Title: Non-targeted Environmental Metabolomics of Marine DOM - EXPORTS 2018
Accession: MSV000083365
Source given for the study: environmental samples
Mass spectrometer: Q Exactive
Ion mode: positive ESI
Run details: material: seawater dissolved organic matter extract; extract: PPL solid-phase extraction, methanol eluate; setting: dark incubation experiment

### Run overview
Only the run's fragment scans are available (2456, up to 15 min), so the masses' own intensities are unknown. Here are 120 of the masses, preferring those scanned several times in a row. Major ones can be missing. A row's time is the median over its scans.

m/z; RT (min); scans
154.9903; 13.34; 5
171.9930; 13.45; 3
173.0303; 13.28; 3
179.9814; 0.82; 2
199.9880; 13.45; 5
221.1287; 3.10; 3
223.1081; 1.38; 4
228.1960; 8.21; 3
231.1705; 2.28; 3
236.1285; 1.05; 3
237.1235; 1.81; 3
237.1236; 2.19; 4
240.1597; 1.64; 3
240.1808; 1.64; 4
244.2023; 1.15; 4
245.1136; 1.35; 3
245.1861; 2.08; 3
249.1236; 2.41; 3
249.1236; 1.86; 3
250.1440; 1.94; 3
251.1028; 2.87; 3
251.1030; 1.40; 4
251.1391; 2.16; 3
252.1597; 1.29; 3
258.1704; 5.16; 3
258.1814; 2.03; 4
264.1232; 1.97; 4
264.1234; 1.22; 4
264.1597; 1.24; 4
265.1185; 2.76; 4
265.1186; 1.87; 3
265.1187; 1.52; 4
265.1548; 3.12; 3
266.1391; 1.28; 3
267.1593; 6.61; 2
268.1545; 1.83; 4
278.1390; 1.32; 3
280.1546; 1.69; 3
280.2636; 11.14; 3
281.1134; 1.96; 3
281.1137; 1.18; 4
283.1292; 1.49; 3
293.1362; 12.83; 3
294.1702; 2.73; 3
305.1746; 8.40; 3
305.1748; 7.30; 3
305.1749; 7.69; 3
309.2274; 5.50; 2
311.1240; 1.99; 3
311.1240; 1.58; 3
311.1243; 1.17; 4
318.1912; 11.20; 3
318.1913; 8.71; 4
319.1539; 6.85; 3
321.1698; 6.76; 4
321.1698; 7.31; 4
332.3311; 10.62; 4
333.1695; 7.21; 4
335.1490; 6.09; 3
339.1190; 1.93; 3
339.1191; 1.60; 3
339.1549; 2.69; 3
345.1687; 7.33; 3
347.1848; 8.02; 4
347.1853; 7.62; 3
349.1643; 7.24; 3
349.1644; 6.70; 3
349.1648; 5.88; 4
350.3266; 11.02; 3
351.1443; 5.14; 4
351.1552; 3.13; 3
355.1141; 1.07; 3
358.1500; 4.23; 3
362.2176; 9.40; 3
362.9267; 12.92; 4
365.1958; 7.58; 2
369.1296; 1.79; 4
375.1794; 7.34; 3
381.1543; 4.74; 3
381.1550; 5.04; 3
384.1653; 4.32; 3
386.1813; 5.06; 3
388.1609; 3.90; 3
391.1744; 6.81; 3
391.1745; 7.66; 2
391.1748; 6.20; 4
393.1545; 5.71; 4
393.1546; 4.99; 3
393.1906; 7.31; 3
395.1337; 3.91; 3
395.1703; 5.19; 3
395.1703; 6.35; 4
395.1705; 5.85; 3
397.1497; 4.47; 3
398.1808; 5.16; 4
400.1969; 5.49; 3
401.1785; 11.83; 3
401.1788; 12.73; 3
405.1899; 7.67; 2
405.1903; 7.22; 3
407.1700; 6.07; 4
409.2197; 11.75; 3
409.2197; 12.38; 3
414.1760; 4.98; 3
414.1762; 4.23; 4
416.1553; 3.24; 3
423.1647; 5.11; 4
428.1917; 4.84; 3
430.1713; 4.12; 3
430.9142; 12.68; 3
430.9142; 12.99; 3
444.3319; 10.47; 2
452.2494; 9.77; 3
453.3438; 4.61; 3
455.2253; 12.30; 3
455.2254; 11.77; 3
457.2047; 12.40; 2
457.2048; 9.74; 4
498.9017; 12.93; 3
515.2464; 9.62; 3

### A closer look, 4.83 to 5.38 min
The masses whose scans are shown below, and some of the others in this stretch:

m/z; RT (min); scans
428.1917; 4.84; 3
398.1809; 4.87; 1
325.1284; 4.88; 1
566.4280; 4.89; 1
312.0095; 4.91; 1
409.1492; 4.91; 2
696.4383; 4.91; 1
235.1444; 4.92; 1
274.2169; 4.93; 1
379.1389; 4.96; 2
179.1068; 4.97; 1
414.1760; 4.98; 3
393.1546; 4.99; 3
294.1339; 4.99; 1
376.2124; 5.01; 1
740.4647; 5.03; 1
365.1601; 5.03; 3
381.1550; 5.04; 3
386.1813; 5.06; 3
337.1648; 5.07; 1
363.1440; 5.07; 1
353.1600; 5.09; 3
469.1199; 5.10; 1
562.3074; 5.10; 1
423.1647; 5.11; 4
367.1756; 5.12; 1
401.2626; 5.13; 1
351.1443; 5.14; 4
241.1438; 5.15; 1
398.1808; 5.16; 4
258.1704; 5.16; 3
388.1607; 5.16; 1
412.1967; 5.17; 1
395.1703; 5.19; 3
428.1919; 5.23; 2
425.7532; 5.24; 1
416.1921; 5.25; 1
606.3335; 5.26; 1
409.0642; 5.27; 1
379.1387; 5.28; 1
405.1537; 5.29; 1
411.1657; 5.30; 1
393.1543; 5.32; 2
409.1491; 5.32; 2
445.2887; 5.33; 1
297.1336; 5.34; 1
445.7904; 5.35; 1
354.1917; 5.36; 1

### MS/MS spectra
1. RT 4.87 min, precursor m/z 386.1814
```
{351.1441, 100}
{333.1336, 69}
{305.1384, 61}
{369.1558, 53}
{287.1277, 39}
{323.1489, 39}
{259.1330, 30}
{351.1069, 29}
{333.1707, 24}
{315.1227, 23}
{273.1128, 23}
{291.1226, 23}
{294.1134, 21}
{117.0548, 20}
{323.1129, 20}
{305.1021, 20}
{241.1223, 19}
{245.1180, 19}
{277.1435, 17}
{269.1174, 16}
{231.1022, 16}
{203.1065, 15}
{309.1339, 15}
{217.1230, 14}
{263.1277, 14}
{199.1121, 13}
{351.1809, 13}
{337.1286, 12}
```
Ion C18H28NO8+, likely [M+NH4]+ of C18H24O8; structure open.
Assigned peaks: 351.1441 = C18H23O7+ loss of H2O + NH3 | 337.1286 = C17H21O7+ | 333.1336 = C18H21O6+ loss of 2 H2O + NH3 | 323.1489 = C17H23O6+ loss of CH5NO2 | 323.1129 = C16H19O7+ | 315.1227 = C18H19O5+ | 309.1339 = C16H21O6+ loss of C2H7NO2 | 305.1384 = C17H21O5+ | 305.1021 = C16H17O6+ | 291.1226 = C16H19O5+ | 287.1277 = C17H19O4+ | 277.1435 = C16H21O4+ | 273.1128 = C16H17O4+ | 269.1174 = C17H17O3+ | 263.1277 = C15H19O4+ | 259.1330 = C16H19O3+ | 245.1180 = C15H17O3+ | 241.1223 = C16H17O2+ | 217.1230 = C14H17O2+ | 203.1065 = C13H15O2+ | 199.1121 = C14H15O+ | 117.0548 = C5H9O3+

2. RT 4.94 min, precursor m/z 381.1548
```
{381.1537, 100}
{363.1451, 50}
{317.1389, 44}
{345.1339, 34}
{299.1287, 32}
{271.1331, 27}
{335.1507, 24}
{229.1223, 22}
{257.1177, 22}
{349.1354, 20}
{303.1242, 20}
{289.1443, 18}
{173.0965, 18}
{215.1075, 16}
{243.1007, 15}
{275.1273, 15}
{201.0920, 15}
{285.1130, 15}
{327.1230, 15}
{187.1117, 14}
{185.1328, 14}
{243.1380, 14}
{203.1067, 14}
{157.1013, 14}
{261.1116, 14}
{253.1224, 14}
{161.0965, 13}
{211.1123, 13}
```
Ion C19H25O8+, likely [M+H]+ of C19H24O8; structure open.
Assigned peaks: 381.1537 = C19H25O8+ (precursor) | 363.1451 = C19H23O7+ loss of H2O | 345.1339 = C19H21O6+ loss of 2 H2O | 327.1230 = C19H19O5+ loss of 3 H2O | 317.1389 = C18H21O5+ loss of CH2O2 + H2O | 299.1287 = C18H19O4+ | 289.1443 = C17H21O4+ loss of C2H4O4 | 285.1130 = C17H17O4+ | 275.1273 = C16H19O4+ | 271.1331 = C17H19O3+ | 261.1116 = C15H17O4+ | 257.1177 = C16H17O3+ | 253.1224 = C17H17O2+ | 243.1380 = C16H19O2+ | 229.1223 = C15H17O2+ | 215.1075 = C14H15O2+ | 211.1123 = C15H15O+ | 203.1067 = C13H15O2+ | 201.0920 = C13H13O2+ | 187.1117 = C13H15O+ | 185.1328 = C14H17+ | 173.0965 = C12H13O+ | 161.0965 = C11H13O+ | 157.1013 = C12H13+

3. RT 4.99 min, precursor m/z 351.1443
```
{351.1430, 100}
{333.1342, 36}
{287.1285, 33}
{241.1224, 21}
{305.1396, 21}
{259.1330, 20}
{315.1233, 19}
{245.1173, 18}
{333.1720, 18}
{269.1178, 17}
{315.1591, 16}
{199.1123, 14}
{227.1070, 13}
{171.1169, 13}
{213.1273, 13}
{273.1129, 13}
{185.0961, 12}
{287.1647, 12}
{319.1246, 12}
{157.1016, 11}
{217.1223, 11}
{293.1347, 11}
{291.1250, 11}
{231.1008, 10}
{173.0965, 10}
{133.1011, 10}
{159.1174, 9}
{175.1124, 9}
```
Ion formula C18H23O7+; adduct and structure open.
Assigned peaks: 351.1430 = C18H23O7+ (precursor) | 333.1342 = C18H21O6+ loss of H2O | 315.1233 = C18H19O5+ loss of 2 H2O | 287.1285 = C17H19O4+ loss of CH2O2 + H2O | 273.1129 = C16H17O4+ loss of C2H6O3 | 269.1178 = C17H17O3+ | 259.1330 = C16H19O3+ loss of C2H4O4 | 245.1173 = C15H17O3+ | 241.1224 = C16H17O2+ | 231.1008 = C14H15O3+ | 227.1070 = C15H15O2+ | 217.1223 = C14H17O2+ | 213.1273 = C15H17O+ | 199.1123 = C14H15O+ | 185.0961 = C13H13O+ | 175.1124 = C12H15O+ | 173.0965 = C12H13O+ | 171.1169 = C13H15+ | 159.1174 = C12H15+ | 157.1016 = C12H13+ | 133.1011 = C10H13+

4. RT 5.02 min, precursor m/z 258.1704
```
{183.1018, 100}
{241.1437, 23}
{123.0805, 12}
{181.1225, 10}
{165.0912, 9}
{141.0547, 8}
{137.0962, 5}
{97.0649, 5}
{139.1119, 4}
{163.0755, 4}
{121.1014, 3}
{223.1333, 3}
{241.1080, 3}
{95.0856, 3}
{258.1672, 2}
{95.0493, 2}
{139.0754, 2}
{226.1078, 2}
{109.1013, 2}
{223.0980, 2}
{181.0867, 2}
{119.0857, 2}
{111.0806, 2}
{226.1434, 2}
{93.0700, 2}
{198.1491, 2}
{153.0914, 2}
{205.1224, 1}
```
Ion formula C13H24NO4+; adduct and structure open.
Assigned peaks: 258.1672 = C13H24NO4+ (precursor) | 241.1437 = C13H21O4+ loss of NH3 | 183.1018 = C10H15O3+ loss of C3H9NO | 181.1225 = C11H17O2+ loss of C2H7NO2 | 165.0912 = C10H13O2+ | 141.0547 = C7H9O3+ | 139.1119 = C9H15O+ | 137.0962 = C9H13O+ | 97.0649 = C6H9O+

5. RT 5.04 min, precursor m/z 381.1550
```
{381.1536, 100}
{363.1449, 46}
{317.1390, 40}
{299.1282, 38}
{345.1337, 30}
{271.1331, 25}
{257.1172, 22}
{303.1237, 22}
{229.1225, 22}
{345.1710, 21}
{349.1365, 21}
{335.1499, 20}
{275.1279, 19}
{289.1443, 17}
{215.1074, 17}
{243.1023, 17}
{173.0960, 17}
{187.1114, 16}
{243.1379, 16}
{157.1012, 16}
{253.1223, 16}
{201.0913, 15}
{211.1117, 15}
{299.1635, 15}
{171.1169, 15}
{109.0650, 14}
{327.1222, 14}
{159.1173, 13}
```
Ion formula C19H25O8+; adduct and structure open.
Assigned peaks: 381.1536 = C19H25O8+ (precursor) | 363.1449 = C19H23O7+ loss of H2O | 345.1337 = C19H21O6+ loss of 2 H2O | 335.1499 = C18H23O6+ loss of CH2O2 | 327.1222 = C19H19O5+ loss of 3 H2O | 317.1390 = C18H21O5+ loss of CH2O2 + H2O | 303.1237 = C17H19O5+ loss of C2H6O3 | 299.1282 = C18H19O4+ | 289.1443 = C17H21O4+ loss of C2H4O4 | 275.1279 = C16H19O4+ | 271.1331 = C17H19O3+ | 257.1172 = C16H17O3+ | 253.1223 = C17H17O2+ | 243.1379 = C16H19O2+ | 243.1023 = C15H15O3+ | 229.1225 = C15H17O2+ | 215.1074 = C14H15O2+ | 211.1117 = C15H15O+ | 201.0913 = C13H13O2+ | 187.1114 = C13H15O+ | 173.0960 = C12H13O+ | 171.1169 = C13H15+ | 159.1173 = C12H15+ | 157.1012 = C12H13+ | 109.0650 = C7H9O+

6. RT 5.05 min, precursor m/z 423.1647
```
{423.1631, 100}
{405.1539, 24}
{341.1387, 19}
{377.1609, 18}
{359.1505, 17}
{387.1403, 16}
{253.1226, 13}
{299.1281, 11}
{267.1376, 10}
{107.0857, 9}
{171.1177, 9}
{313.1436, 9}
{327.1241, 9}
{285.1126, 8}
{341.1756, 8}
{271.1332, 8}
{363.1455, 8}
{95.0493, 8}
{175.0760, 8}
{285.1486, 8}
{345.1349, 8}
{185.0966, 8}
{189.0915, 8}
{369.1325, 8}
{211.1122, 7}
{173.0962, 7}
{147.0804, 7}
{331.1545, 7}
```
Ion C21H27O9+, likely [M+H]+ of C21H26O9; structure open. Likely class: Prenol lipids.
Assigned peaks: 423.1631 = C21H27O9+ (precursor) | 405.1539 = C21H25O8+ loss of H2O | 369.1325 = C21H21O6+ loss of 3 H2O | 341.1387 = C20H21O5+ | 331.1545 = C19H23O5+ loss of C2H4O4 | 313.1436 = C19H21O4+ | 299.1281 = C18H19O4+ | 285.1486 = C18H21O3+ | 285.1126 = C17H17O4+ | 271.1332 = C17H19O3+ | 267.1376 = C18H19O2+ | 253.1226 = C17H17O2+ | 211.1122 = C15H15O+ | 189.0915 = C12H13O2+ | 185.0966 = C13H13O+ | 175.0760 = C11H11O2+ | 173.0962 = C12H13O+ | 171.1177 = C13H15+ | 147.0804 = C10H11O+ | 107.0857 = C8H11+ | 95.0493 = C6H7O+

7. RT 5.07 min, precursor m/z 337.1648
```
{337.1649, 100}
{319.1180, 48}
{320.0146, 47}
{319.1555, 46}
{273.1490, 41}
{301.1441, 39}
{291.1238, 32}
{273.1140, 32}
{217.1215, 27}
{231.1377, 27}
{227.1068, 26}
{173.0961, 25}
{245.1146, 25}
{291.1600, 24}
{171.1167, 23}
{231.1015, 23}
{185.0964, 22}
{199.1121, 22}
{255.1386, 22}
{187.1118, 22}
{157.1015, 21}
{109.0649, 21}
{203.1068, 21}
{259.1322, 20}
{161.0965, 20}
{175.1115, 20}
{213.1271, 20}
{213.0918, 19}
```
Ion C18H25O6+, likely [M+H]+ of C18H24O6; structure open.
Assigned peaks: 337.1649 = C18H25O6+ (precursor) | 301.1441 = C18H21O4+ loss of 2 H2O | 291.1600 = C17H23O4+ loss of CH2O2 | 291.1238 = C16H19O5+ loss of C2H6O | 273.1490 = C17H21O3+ loss of CH2O2 + H2O | 259.1322 = C16H19O3+ loss of C2H6O3 | 255.1386 = C17H19O2+ | 231.1377 = C15H19O2+ | 231.1015 = C14H15O3+ | 227.1068 = C15H15O2+ | 217.1215 = C14H17O2+ | 213.1271 = C15H17O+ | 203.1068 = C13H15O2+ | 199.1121 = C14H15O+ | 187.1118 = C13H15O+ | 185.0964 = C13H13O+ | 175.1115 = C12H15O+ | 173.0961 = C12H13O+ | 171.1167 = C13H15+ | 161.0965 = C11H13O+ | 157.1015 = C12H13+ | 109.0649 = C7H9O+

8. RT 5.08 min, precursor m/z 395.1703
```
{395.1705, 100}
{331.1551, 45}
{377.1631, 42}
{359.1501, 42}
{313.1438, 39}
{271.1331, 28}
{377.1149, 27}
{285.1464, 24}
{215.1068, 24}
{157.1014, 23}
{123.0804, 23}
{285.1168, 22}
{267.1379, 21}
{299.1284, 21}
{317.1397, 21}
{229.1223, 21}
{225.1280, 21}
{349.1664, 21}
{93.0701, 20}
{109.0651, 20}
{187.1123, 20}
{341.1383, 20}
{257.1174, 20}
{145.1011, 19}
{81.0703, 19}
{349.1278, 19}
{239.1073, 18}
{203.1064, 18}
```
Ion C20H27O8+, likely [M+H]+ of C20H26O8; structure open. Likely class: Prenol lipids.
Assigned peaks: 395.1705 = C20H27O8+ (precursor) | 359.1501 = C20H23O6+ loss of 2 H2O | 349.1278 = C18H21O7+ loss of C2H6O | 341.1383 = C20H21O5+ loss of 3 H2O | 331.1551 = C19H23O5+ loss of CH2O2 + H2O | 313.1438 = C19H21O4+ | 299.1284 = C18H19O4+ | 271.1331 = C17H19O3+ | 267.1379 = C18H19O2+ | 257.1174 = C16H17O3+ | 229.1223 = C15H17O2+ | 225.1280 = C16H17O+ | 215.1068 = C14H15O2+ | 203.1064 = C13H15O2+ | 187.1123 = C13H15O+ | 157.1014 = C12H13+ | 145.1011 = C11H13+ | 109.0651 = C7H9O+ | 93.0701 = C7H9+ | 81.0703 = C6H9+

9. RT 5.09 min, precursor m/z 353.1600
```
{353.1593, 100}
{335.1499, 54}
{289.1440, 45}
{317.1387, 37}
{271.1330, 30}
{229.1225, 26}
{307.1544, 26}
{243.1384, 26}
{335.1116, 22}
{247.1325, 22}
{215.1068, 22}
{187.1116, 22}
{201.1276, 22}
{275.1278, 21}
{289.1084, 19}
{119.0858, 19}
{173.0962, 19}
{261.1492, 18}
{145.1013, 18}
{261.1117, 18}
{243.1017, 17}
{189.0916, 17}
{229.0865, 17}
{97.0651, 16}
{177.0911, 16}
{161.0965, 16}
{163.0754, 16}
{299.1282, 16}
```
Ion C18H25O7+, likely [M+H]+ of C18H24O7; structure open.
Assigned peaks: 353.1593 = C18H25O7+ (precursor) | 335.1499 = C18H23O6+ loss of H2O | 317.1387 = C18H21O5+ loss of 2 H2O | 307.1544 = C17H23O5+ loss of CH2O2 | 299.1282 = C18H19O4+ loss of 3 H2O | 289.1440 = C17H21O4+ loss of CH2O2 + H2O | 275.1278 = C16H19O4+ loss of C2H6O3 | 271.1330 = C17H19O3+ | 261.1492 = C16H21O3+ loss of C2H4O4 | 261.1117 = C15H17O4+ loss of C3H8O3 | 247.1325 = C15H19O3+ | 243.1384 = C16H19O2+ | 243.1017 = C15H15O3+ | 229.1225 = C15H17O2+ | 215.1068 = C14H15O2+ | 201.1276 = C14H17O+ | 189.0916 = C12H13O2+ | 187.1116 = C13H15O+ | 177.0911 = C11H13O2+ | 173.0962 = C12H13O+ | 163.0754 = C10H11O2+ | 161.0965 = C11H13O+ | 145.1013 = C11H13+ | 119.0858 = C9H11+ | 97.0651 = C6H9O+
Ranked candidates for C18H24O7 [M+H]+: CC1C(=O)OC2CC34C5CC(C(C)(C)C)C3C(O)OC4(C(=O)O5)C21O: 0.09 | CC(O)C1OC(=O)CC2C1CC1OC(=O)C3(C)C(O)C4OC4C2(C)C13 (in silico): 0.04 | CC(C)C1OC(=O)C2C1C(O)C1OC(=O)C3(C)C(O)C4OC4C2(C)C13 (in silico): 0.03 | something else: 0.84

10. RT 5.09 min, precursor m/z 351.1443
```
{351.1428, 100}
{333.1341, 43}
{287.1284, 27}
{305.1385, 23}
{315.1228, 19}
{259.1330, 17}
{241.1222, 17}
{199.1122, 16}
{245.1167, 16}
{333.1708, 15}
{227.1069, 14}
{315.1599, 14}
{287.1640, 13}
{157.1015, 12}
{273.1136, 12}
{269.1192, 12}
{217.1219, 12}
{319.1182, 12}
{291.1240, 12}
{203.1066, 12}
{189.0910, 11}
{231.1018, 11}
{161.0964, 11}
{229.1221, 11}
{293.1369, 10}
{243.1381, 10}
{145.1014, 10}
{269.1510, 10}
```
Ion formula C18H23O7+; adduct and structure open.
Assigned peaks: 351.1428 = C18H23O7+ (precursor) | 333.1341 = C18H21O6+ loss of H2O | 319.1182 = C17H19O6+ loss of CH4O | 315.1228 = C18H19O5+ loss of 2 H2O | 305.1385 = C17H21O5+ loss of CH2O2 | 287.1284 = C17H19O4+ loss of CH2O2 + H2O | 259.1330 = C16H19O3+ loss of C2H4O4 | 245.1167 = C15H17O3+ | 243.1381 = C16H19O2+ | 241.1222 = C16H17O2+ | 231.1018 = C14H15O3+ | 229.1221 = C15H17O2+ | 227.1069 = C15H15O2+ | 217.1219 = C14H17O2+ | 203.1066 = C13H15O2+ | 199.1122 = C14H15O+ | 189.0910 = C12H13O2+ | 161.0964 = C11H13O+ | 157.1015 = C12H13+ | 145.1014 = C11H13+

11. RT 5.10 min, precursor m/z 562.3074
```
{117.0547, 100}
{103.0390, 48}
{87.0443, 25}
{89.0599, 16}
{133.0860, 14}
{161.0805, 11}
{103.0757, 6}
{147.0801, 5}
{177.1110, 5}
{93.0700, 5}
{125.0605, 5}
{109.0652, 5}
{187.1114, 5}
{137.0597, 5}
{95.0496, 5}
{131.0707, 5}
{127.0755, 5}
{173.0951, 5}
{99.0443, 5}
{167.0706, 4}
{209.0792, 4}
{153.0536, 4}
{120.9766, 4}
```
[M+NH4]+ of C23H44O14; best candidate, uncertain: COC(=O)COCCOCCOCCOCCOCCOCCOCCOCCOCCOCC(=O)O. Likely class: Carboxylic acids and derivatives.
Assigned peaks: 187.1114 = C13H15O+ | 167.0706 = C9H11O3+ | 161.0805 = C7H13O4+ | 147.0801 = C10H11O+ | 137.0597 = C8H9O2+ | 133.0860 = C6H13O3+ | 131.0707 = C6H11O3+ | 127.0755 = C7H11O2+ | 125.0605 = C7H9O2+ | 117.0547 = C5H9O3+ | 109.0652 = C7H9O+ | 103.0757 = C5H11O2+ | 103.0390 = C4H7O3+ | 99.0443 = C5H7O2+ | 95.0496 = C6H7O+ | 93.0700 = C7H9+ | 89.0599 = C4H9O2+ | 87.0443 = C4H7O2+
Ranked candidates for C23H44O14 [M+NH4]+: COC(=O)COCCOCCOCCOCCOCCOCCOCCOCCOCCOCC(=O)O: 0.60 | something else: 0.40

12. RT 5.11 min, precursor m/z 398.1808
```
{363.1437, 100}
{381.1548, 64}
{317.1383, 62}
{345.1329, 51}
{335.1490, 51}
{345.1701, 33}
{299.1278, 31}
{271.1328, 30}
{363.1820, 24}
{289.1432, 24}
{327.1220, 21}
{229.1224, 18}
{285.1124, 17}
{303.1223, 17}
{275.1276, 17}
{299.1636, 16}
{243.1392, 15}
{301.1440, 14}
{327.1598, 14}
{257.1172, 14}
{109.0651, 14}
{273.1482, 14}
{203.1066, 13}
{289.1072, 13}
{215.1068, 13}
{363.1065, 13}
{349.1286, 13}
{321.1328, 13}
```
Ion formula C19H28NO8+; adduct and structure open.
Assigned peaks: 381.1548 = C19H25O8+ loss of NH3 | 363.1437 = C19H23O7+ loss of H2O + NH3 | 349.1286 = C18H21O7+ | 345.1329 = C19H21O6+ loss of 2 H2O + NH3 | 335.1490 = C18H23O6+ loss of CH5NO2 | 327.1220 = C19H19O5+ | 321.1328 = C17H21O6+ loss of C2H7NO2 | 317.1383 = C18H21O5+ | 303.1223 = C17H19O5+ | 301.1440 = C18H21O4+ | 299.1278 = C18H19O4+ | 289.1432 = C17H21O4+ | 289.1072 = C16H17O5+ | 285.1124 = C17H17O4+ | 275.1276 = C16H19O4+ | 273.1482 = C17H21O3+ | 271.1328 = C17H19O3+ | 257.1172 = C16H17O3+ | 229.1224 = C15H17O2+ | 215.1068 = C14H15O2+ | 203.1066 = C13H15O2+ | 109.0651 = C7H9O+

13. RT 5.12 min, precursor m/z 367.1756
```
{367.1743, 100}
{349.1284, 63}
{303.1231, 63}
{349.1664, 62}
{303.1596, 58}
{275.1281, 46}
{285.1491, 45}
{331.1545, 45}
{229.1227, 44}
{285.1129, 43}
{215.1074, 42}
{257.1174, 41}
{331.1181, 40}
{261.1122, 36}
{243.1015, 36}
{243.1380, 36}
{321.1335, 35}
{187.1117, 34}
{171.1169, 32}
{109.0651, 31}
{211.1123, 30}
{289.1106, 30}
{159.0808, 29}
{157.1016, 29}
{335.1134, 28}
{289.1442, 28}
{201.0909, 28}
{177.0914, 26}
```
Ion C19H27O7+, likely [M+H]+ of C19H26O7; structure open.
Assigned peaks: 367.1743 = C19H27O7+ (precursor) | 331.1545 = C19H23O5+ loss of 2 H2O | 321.1335 = C17H21O6+ loss of C2H6O | 303.1596 = C18H23O4+ loss of CH2O2 + H2O | 303.1231 = C17H19O5+ | 289.1442 = C17H21O4+ loss of C2H6O3 | 285.1491 = C18H21O3+ | 285.1129 = C17H17O4+ | 275.1281 = C16H19O4+ loss of C3H8O3 | 261.1122 = C15H17O4+ | 257.1174 = C16H17O3+ | 243.1380 = C16H19O2+ | 229.1227 = C15H17O2+ | 215.1074 = C14H15O2+ | 201.0909 = C13H13O2+ | 187.1117 = C13H15O+ | 177.0914 = C11H13O2+ | 171.1169 = C13H15+ | 159.0808 = C11H11O+ | 157.1016 = C12H13+ | 109.0651 = C7H9O+

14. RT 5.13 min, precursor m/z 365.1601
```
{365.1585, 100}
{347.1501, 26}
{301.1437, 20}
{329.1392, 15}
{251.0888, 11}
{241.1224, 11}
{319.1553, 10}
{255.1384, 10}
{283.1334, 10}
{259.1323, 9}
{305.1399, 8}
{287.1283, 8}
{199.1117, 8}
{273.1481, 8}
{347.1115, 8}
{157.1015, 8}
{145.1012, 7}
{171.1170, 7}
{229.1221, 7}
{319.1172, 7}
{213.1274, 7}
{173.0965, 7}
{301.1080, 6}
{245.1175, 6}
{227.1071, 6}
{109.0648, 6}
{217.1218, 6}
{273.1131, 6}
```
Ion formula C19H25O7+; adduct and structure open.
Assigned peaks: 365.1585 = C19H25O7+ (precursor) | 347.1501 = C19H23O6+ loss of H2O | 329.1392 = C19H21O5+ loss of 2 H2O | 319.1172 = C17H19O6+ loss of C2H6O | 301.1437 = C18H21O4+ loss of CH2O2 + H2O | 301.1080 = C17H17O5+ | 287.1283 = C17H19O4+ loss of C2H6O3 | 283.1334 = C18H19O3+ | 273.1481 = C17H21O3+ loss of C2H4O4 | 273.1131 = C16H17O4+ loss of C3H8O3 | 259.1323 = C16H19O3+ | 255.1384 = C17H19O2+ | 245.1175 = C15H17O3+ | 241.1224 = C16H17O2+ | 229.1221 = C15H17O2+ | 227.1071 = C15H15O2+ | 217.1218 = C14H17O2+ | 213.1274 = C15H17O+ | 199.1117 = C14H15O+ | 173.0965 = C12H13O+ | 171.1170 = C13H15+ | 157.1015 = C12H13+ | 145.1012 = C11H13+ | 109.0648 = C7H9O+

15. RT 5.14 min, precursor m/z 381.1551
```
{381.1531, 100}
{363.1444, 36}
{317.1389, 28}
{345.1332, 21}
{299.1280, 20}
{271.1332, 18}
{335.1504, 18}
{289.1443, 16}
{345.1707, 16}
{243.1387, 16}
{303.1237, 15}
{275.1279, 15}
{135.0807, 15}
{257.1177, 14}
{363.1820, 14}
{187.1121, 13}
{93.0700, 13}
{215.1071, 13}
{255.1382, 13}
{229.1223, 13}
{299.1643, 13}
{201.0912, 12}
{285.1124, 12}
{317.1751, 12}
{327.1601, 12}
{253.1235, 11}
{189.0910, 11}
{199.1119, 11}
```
Ion formula C19H25O8+; adduct and structure open.
Assigned peaks: 381.1531 = C19H25O8+ (precursor) | 363.1444 = C19H23O7+ loss of H2O | 345.1332 = C19H21O6+ loss of 2 H2O | 317.1389 = C18H21O5+ loss of CH2O2 + H2O | 303.1237 = C17H19O5+ loss of C2H6O3 | 299.1280 = C18H19O4+ | 289.1443 = C17H21O4+ loss of C2H4O4 | 285.1124 = C17H17O4+ | 275.1279 = C16H19O4+ | 271.1332 = C17H19O3+ | 257.1177 = C16H17O3+ | 255.1382 = C17H19O2+ | 243.1387 = C16H19O2+ | 229.1223 = C15H17O2+ | 215.1071 = C14H15O2+ | 201.0912 = C13H13O2+ | 199.1119 = C14H15O+ | 189.0910 = C12H13O2+ | 187.1121 = C13H15O+ | 135.0807 = C9H11O+ | 93.0700 = C7H9+

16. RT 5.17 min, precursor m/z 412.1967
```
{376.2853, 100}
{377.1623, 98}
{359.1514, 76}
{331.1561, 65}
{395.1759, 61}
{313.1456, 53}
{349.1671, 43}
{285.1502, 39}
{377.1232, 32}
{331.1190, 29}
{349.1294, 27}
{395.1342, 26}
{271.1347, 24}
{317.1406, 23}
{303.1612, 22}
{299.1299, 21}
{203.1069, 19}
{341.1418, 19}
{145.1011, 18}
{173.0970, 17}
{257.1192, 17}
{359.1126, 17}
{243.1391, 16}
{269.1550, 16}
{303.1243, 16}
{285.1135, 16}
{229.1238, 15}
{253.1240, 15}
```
Appears at about the same time as scan 8, and the two masses fit one molecule, C20H26O8, as [M+H]+ there and [M+NH4]+ here. So this ion is probably C20H30NO8+.

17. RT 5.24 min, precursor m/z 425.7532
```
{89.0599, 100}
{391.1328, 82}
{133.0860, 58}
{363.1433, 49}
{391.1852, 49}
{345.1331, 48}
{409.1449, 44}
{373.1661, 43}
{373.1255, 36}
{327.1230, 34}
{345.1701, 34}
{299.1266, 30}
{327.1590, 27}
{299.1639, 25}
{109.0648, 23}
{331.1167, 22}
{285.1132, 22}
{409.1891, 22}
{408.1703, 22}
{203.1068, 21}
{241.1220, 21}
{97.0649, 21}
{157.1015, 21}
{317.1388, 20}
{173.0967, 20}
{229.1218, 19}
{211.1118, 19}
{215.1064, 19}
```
Fragments with one fitting formula: 157.1015 C12H13+, 133.0860 C6H13O3+, 109.0648 C7H9O+, 97.0649 C6H9O+, 89.0599 C4H9O2+.

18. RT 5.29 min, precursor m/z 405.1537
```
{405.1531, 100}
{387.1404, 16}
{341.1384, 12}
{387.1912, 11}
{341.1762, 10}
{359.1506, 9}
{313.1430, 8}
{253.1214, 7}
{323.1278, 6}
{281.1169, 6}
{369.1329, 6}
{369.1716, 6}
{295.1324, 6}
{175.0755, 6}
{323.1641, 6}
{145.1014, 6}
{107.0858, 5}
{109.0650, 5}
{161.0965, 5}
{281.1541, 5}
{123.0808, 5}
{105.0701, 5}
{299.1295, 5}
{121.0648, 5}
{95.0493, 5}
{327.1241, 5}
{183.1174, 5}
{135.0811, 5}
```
Precursor loses 2 H2O to 369.1329, CH2O2 + H2O to 341.1384. Fragments with one fitting formula: 145.1014 C11H13+, 121.0648 C8H9O+, 109.0650 C7H9O+, 107.0858 C8H11+, 105.0701 C8H9+, 95.0493 C6H7O+.

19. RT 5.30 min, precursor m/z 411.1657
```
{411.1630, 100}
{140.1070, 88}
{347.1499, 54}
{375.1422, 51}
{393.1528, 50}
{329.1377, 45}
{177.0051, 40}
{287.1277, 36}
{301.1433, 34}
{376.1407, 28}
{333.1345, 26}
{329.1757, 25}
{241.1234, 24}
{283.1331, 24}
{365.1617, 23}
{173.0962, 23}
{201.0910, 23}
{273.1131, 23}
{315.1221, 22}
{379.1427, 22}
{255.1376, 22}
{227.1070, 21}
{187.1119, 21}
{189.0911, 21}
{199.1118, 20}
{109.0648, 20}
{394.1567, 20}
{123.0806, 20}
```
Ion formula C20H27O9+; adduct and structure open.
Assigned peaks: 411.1630 = C20H27O9+ (precursor) | 347.1499 = C19H23O6+ loss of CH2O2 + H2O | 329.1377 = C19H21O5+ | 315.1221 = C18H19O5+ | 301.1433 = C18H21O4+ | 287.1277 = C17H19O4+ | 283.1331 = C18H19O3+ | 273.1131 = C16H17O4+ | 255.1376 = C17H19O2+ | 241.1234 = C16H17O2+ | 227.1070 = C15H15O2+ | 201.0910 = C13H13O2+ | 199.1118 = C14H15O+ | 189.0911 = C12H13O2+ | 187.1119 = C13H15O+ | 173.0962 = C12H13O+ | 109.0648 = C7H9O+

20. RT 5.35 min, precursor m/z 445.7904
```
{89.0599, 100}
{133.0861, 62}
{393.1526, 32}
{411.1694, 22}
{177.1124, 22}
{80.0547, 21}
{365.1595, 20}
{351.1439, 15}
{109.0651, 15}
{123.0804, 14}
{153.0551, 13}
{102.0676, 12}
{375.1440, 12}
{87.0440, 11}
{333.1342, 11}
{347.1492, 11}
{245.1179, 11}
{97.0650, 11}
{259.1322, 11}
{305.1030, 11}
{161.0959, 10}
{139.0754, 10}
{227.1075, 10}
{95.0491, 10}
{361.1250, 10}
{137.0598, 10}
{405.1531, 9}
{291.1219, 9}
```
Fragments with one fitting formula: 161.0959 C11H13O+, 153.0551 C8H9O3+, 139.0754 C8H11O2+, 137.0598 C8H9O2+, 133.0861 C6H13O3+, 109.0651 C7H9O+, 97.0650 C6H9O+, 95.0491 C6H7O+, 89.0599 C4H9O2+, 87.0440 C4H7O2+.

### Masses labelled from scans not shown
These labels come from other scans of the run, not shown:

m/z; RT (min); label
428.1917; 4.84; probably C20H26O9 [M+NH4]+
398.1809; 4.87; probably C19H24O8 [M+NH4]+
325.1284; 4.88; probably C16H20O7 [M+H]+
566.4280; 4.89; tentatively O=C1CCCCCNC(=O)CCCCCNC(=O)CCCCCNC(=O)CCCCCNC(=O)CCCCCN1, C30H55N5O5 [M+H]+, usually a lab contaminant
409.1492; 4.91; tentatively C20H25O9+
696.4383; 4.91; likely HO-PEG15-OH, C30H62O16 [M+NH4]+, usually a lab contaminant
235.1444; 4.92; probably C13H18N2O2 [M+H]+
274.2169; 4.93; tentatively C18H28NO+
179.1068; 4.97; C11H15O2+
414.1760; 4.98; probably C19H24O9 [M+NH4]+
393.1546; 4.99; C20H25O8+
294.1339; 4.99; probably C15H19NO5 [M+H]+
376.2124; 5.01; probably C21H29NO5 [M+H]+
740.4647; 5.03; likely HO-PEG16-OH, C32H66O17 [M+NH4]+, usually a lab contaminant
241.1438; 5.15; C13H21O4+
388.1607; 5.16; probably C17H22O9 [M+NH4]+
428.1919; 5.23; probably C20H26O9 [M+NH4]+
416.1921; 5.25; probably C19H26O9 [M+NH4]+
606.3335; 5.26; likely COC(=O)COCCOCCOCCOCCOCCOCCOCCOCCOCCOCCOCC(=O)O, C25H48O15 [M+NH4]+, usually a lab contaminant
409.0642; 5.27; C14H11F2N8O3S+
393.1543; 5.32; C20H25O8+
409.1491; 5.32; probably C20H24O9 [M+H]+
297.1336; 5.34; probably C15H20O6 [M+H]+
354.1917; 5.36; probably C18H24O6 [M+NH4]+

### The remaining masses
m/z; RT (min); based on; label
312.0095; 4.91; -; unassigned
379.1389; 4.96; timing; probably [M+H-H2O]+ of the molecule that gives 414.1760 (C19H24O9)
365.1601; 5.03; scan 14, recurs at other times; C19H25O7+ (perhaps background, or a peak's tail)
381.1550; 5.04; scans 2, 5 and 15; probably C19H24O8 [M+H]+
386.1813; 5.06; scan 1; probably C18H24O8 [M+NH4]+
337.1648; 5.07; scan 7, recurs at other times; probably C18H24O6 [M+H]+ (perhaps background, or a peak's tail)
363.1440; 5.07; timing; probably [M+H-H2O]+ of the molecule that gives 381.1550 (C19H24O8)
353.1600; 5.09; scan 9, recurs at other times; probably C18H24O7 [M+H]+ (perhaps background, or a peak's tail)
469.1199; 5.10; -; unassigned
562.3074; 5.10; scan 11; tentatively COC(=O)COCCOCCOCCOCCOCCOCCOCCOCCOCCOCC(=O)O, C23H44O14 [M+NH4]+, usually a lab contaminant
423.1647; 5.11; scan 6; probably C21H26O9 [M+H]+
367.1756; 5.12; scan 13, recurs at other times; probably C19H26O7 [M+H]+ (perhaps background, or a peak's tail)
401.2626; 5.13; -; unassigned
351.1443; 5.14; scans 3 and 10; C18H23O7+
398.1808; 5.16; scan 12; C19H28NO8+
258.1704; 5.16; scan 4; C13H24NO4+
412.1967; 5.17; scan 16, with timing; probably [M+NH4]+ of the molecule that gives 395.1703 (C20H26O8)
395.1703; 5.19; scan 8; probably C20H26O8 [M+H]+
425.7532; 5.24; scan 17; unassigned
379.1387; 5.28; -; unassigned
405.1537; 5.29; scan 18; unassigned
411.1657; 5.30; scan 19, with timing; probably [M+H]+ of the molecule that gives 428.1919 (C20H26O9)
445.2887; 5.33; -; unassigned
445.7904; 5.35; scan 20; unassigned

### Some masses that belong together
- At 4.98 min, 2 masses probably come from one molecule, C19H24O9: 414.1760 [M+NH4]+ and 379.1389 [M+H-H2O]+.
- At 5.04 min, 2 masses probably come from one molecule, C19H24O8: 381.1550 [M+H]+ and 363.1440 [M+H-H2O]+.
- At 5.19 min, 2 masses probably come from one molecule, C20H26O8: 395.1703 [M+H]+ and 412.1967 [M+NH4]+.
- At 5.23 min, 2 masses probably come from one molecule, C20H26O9: 428.1919 [M+NH4]+ and 411.1657 [M+H]+.